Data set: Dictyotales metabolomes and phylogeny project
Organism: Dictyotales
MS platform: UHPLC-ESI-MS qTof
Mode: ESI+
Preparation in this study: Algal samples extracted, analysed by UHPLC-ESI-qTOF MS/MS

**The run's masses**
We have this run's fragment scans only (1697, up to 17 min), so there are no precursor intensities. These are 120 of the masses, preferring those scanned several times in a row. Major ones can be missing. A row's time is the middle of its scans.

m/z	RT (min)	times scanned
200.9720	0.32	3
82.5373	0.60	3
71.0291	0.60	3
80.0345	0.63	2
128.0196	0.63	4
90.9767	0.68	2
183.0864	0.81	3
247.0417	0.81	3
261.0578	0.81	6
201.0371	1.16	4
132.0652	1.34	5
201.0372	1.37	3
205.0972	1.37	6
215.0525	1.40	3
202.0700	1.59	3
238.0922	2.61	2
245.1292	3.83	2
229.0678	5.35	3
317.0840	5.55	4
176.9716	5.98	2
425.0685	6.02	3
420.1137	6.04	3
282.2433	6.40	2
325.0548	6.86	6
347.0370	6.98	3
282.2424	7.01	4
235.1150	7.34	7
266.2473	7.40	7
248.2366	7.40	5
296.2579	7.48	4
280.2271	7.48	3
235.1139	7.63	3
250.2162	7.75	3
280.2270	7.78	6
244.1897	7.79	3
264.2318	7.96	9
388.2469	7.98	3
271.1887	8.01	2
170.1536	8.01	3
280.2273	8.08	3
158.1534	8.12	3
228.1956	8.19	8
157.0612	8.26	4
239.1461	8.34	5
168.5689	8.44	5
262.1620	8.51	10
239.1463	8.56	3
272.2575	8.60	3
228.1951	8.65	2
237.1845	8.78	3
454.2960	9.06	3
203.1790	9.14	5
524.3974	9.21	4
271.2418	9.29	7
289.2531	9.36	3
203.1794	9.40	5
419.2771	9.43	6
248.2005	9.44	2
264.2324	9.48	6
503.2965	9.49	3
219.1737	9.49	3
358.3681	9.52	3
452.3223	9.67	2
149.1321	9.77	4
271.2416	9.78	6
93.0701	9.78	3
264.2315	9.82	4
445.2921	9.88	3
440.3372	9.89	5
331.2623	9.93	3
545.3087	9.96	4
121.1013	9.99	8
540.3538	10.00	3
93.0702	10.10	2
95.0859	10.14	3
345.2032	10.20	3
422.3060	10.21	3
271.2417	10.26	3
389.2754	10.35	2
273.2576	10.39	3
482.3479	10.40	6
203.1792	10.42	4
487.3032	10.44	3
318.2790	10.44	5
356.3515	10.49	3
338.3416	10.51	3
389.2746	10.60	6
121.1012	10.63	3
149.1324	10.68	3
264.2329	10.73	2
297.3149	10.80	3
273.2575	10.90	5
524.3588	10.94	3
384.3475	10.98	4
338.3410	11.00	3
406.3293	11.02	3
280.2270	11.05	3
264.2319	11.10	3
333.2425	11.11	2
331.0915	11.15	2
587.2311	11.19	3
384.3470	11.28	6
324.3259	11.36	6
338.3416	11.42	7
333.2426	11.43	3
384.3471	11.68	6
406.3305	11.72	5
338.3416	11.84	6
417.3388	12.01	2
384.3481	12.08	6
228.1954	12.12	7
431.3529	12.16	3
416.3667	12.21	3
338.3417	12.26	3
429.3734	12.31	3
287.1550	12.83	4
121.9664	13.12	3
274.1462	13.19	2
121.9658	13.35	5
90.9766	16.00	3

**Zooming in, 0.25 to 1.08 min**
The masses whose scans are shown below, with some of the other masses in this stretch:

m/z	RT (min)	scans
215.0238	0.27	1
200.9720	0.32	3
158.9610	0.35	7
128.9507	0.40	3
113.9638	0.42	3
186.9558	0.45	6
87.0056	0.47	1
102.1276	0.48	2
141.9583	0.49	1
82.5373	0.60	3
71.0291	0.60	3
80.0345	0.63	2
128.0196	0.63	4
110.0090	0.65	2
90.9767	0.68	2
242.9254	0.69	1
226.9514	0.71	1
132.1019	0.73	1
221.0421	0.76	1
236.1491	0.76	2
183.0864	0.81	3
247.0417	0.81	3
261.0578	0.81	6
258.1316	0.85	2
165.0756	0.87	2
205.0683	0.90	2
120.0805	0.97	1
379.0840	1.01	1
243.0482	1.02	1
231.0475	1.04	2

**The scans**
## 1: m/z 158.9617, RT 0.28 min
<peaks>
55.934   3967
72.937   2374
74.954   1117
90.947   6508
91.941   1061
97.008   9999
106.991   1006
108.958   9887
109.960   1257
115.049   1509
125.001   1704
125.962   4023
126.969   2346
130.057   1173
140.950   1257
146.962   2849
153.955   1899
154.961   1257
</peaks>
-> Reads as salt cluster ion.

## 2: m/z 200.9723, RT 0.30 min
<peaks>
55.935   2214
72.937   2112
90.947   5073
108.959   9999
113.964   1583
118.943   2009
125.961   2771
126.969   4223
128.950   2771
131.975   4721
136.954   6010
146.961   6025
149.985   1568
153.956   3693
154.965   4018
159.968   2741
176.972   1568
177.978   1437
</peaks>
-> Reads as inorganic or metal-containing ion.

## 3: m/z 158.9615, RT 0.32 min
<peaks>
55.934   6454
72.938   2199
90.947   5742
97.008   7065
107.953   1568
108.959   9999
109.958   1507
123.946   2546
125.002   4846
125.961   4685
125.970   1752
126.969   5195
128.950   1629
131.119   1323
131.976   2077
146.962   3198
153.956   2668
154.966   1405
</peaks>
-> Reads as salt cluster ion.

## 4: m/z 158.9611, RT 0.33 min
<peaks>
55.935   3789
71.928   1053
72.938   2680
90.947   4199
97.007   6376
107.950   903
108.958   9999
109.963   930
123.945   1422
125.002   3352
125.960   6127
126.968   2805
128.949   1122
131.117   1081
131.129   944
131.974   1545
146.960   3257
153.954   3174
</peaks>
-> Reads as inorganic or metal-containing ion.

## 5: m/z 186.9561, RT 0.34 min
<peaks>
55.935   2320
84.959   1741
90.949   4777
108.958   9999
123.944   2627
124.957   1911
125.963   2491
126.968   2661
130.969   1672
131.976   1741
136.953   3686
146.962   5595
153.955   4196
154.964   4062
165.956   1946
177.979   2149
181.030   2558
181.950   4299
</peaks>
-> Reads as inorganic or metal-containing ion.

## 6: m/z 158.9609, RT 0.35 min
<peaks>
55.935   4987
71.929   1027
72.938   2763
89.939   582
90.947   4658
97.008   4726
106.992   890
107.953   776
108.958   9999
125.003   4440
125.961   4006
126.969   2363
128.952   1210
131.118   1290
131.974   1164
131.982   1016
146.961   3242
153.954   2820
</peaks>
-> Reads as inorganic or metal-containing ion.

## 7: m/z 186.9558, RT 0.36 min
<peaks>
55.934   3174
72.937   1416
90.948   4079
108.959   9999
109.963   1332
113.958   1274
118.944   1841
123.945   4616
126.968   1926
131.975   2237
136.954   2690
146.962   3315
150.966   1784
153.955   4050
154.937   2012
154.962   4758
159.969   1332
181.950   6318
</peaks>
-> Reads as inorganic or metal-containing ion.

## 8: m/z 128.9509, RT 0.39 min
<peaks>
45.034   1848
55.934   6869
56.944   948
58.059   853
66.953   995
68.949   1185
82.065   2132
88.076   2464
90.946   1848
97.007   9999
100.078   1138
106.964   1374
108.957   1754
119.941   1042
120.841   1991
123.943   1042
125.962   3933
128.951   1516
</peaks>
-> Best ion formula, uncertain: C2H3Cl2O2+. This scan alone may not settle the call. Some main peaks are unassigned, so the spectrum may be mixed.

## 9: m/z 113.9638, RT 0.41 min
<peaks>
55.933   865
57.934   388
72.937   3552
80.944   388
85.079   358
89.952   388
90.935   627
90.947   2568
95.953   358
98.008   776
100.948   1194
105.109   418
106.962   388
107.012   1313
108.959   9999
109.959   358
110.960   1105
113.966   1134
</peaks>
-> Reads as inorganic or metal-containing ion.

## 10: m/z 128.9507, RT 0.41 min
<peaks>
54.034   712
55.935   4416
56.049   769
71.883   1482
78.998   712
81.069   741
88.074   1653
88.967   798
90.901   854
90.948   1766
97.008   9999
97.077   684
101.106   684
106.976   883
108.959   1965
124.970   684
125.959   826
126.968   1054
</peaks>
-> Best ion formula, uncertain: C2H3Cl2O2+. This scan alone may not settle the call. Some main peaks are unassigned, so the spectrum may be mixed.

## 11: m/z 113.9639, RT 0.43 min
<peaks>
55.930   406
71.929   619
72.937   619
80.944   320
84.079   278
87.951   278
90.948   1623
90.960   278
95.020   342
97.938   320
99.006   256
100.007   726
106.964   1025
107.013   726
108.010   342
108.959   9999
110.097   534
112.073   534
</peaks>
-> Reads as inorganic or metal-containing ion.

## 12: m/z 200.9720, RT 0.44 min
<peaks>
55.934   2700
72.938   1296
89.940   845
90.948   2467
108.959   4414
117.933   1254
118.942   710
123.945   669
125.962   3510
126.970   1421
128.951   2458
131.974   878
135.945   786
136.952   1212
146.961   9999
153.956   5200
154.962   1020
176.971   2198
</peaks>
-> Reads as inorganic or metal-containing ion.

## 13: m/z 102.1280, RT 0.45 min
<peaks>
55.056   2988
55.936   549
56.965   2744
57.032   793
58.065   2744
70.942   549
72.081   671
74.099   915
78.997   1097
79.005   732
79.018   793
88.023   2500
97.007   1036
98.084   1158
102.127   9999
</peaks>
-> Composition C6H16N+; not identified further. This scan alone may not settle the call.

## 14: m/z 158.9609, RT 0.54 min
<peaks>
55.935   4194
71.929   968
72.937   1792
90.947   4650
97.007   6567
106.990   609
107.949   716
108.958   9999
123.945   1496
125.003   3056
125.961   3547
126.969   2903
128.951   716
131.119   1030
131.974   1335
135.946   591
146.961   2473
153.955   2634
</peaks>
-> Reads as inorganic or metal-containing ion.

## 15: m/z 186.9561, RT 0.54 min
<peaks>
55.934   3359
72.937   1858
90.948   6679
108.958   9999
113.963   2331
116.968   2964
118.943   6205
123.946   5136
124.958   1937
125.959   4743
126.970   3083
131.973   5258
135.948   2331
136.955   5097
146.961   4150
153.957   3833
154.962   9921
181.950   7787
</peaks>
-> Reads as inorganic or metal-containing ion.

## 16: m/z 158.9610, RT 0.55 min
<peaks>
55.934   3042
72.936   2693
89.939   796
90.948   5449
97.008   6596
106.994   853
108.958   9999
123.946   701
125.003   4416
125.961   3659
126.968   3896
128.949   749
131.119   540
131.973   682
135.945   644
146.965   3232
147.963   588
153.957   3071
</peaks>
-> Reads as inorganic or metal-containing ion.

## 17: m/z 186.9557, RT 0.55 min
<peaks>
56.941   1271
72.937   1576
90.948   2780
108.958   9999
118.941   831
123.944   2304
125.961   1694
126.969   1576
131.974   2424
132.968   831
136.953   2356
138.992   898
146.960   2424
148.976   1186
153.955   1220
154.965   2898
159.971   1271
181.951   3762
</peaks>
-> Reads as inorganic or metal-containing ion.

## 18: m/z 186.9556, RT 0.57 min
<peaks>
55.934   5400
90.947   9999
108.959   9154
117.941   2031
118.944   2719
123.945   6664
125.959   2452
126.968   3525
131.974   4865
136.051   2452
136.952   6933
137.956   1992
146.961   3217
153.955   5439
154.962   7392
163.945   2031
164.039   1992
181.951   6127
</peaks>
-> Reads as inorganic or metal-containing ion.

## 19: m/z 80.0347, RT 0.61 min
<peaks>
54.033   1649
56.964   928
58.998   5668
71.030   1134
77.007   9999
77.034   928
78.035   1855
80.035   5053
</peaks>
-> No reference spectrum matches. Formula: undetermined.

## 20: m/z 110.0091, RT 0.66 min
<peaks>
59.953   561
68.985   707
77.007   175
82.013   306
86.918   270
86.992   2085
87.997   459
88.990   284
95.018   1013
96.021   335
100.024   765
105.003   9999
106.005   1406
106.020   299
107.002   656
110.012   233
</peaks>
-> Likely magnesium adduct ion: MgC3H4NO2+.

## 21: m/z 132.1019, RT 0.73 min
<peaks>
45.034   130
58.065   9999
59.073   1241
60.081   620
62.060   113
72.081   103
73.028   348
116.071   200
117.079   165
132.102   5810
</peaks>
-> Assigned product ions: 60.081 C3H10N+, 58.065 C3H8N+. Likely Beta-alanine betaine, C[N+](C)(C)CCC(=O)[O-] or a close isomer (C6H13NO2, [M+H]+).

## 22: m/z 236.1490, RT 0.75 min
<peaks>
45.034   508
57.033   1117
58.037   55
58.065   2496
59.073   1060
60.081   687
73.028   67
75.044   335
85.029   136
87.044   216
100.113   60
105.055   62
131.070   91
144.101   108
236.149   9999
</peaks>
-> Fragment formulas: 58.065 C3H8N+, 57.033 C3H5O+. Composition C10H22NO5+; not identified further.

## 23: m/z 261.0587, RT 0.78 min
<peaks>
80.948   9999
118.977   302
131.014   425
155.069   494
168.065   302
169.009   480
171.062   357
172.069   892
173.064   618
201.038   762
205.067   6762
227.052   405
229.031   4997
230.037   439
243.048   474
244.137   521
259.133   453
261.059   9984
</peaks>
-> Peaks explained: 229.031 C7H10NaO7+, 201.038 C8H9O6+, 155.069 C6H12NaO3+. Ion C8H14NaO8+, likely [M+Na]+ of C8H14O8; structure open.

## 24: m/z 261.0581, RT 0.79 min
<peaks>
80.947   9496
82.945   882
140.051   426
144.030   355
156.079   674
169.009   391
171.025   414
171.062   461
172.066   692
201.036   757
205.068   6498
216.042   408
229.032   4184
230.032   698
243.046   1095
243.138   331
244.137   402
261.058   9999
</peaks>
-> Fragment formulas: 229.032 C7H10NaO7+, 205.068 C6H14NaO6+. Ion C8H14NaO8+, likely [M+Na]+ of C8H14O8; structure open.
Candidates for C8H14O8 [M+Na]+, with the chance of each:
  COC1(C(=O)O)OC(CO)C(O)C(O)C1O, p=0.12
  something else, p=0.88

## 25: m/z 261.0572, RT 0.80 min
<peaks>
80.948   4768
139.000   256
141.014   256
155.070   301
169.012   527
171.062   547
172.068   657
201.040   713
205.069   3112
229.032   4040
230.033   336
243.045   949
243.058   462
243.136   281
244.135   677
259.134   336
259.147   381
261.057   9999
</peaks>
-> Peaks explained: 229.032 C7H10NaO7+, 205.069 C6H14NaO6+. Ion C8H14NaO8+, likely [M+Na]+ of C8H14O8; structure open.
Candidates for C8H14O8 [M+Na]+, with the chance of each:
  COC1(C(=O)O)OC(CO)C(O)C(O)C1O, p=0.11
  something else, p=0.89

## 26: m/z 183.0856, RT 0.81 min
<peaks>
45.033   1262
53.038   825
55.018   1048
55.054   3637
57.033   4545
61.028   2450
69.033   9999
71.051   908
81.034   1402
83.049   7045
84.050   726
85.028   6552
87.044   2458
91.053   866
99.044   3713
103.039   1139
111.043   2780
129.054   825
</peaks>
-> Fragment formulas: 85.028 C4H5O2+, 83.049 C5H7O+, 69.033 C4H5O+, 57.033 C3H5O+. Ion C6H15O6+, likely [M+H]+ of C6H14O6; structure open.
Candidates for C6H14O6 [M+H]+, with the chance of each:
  Mannitol, OCC(O)C(O)C(O)C(O)CO, p=0.23
  3-[(1S)-1,2-dihydroxyethoxy]butane-1,2,4-triol, OCC(O)OC(CO)C(O)CO, p=0.04
  something else, p=0.73

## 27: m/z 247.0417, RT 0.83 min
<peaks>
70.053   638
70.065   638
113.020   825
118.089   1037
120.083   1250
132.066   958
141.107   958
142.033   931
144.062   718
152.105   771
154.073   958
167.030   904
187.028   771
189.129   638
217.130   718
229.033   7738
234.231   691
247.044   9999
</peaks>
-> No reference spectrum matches. Formula: undetermined.

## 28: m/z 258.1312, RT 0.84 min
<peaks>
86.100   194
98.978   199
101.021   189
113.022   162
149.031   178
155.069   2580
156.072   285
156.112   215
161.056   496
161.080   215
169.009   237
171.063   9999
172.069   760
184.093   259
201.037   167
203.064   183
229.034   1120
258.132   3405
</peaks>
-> Best ion formula, uncertain: C10H21NNaO5+. This ion alone may not settle the call.

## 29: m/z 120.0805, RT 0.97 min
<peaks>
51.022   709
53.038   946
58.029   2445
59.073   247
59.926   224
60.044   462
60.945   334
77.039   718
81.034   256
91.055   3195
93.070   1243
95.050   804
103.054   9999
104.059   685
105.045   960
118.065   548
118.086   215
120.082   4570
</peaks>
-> Fragment formulas: 103.054 C8H7+, 93.070 C7H9+, 91.055 C7H7+. Composition C8H10N+; not identified further.

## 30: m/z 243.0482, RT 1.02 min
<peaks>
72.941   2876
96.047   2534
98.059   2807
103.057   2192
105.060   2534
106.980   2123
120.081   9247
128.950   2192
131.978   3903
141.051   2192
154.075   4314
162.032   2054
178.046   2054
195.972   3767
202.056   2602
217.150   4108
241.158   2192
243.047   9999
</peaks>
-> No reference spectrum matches. Formula: undetermined.

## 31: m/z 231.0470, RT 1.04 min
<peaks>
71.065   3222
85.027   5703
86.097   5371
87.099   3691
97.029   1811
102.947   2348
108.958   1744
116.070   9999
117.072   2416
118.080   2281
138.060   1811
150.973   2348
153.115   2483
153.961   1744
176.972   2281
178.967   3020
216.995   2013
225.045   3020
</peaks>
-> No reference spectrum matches. Formula: undetermined.

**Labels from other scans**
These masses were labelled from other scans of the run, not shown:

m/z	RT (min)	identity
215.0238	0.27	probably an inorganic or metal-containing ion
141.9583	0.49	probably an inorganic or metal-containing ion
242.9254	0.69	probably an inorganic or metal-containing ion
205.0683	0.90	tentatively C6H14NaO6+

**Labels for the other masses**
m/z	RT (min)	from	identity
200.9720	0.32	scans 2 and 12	probably an inorganic or metal-containing ion
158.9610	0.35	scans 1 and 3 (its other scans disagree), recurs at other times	probably a salt cluster ion (perhaps background, or a peak's tail)
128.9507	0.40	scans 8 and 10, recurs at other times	tentatively C2H3Cl2O2+ (the spectrum may be mixed) (perhaps background, or a peak's tail)
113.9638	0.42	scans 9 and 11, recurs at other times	probably an inorganic or metal-containing ion (perhaps background, or a peak's tail)
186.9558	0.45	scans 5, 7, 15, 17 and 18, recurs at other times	probably an inorganic or metal-containing ion (perhaps background, or a peak's tail)
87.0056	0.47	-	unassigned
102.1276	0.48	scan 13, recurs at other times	probably C6H16N+ (perhaps background, or a peak's tail)
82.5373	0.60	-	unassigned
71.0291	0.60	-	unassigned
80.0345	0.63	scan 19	unassigned
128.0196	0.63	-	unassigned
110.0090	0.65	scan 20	probably a magnesium adduct ion
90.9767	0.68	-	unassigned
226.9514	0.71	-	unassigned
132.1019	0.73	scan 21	likely Beta-alanine betaine or an isomer, C6H13NO2 [M+H]+
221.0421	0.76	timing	probably [M+K]+ of the molecule that gives 183.0864 (C6H14O6)
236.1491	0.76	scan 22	C10H22NO5+
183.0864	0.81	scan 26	probably C6H14O6 [M+H]+
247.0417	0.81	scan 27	unassigned
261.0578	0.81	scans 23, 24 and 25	probably C8H14O8 [M+Na]+
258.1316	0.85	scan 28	tentatively C10H21NNaO5+
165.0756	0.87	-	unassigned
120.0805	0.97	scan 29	C8H10N+
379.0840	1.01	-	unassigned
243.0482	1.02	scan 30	unassigned
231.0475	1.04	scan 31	unassigned

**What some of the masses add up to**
- At 0.81 min, 2 masses probably come from one molecule, C6H14O6: 183.0864 [M+H]+ and 221.0421 [M+K]+.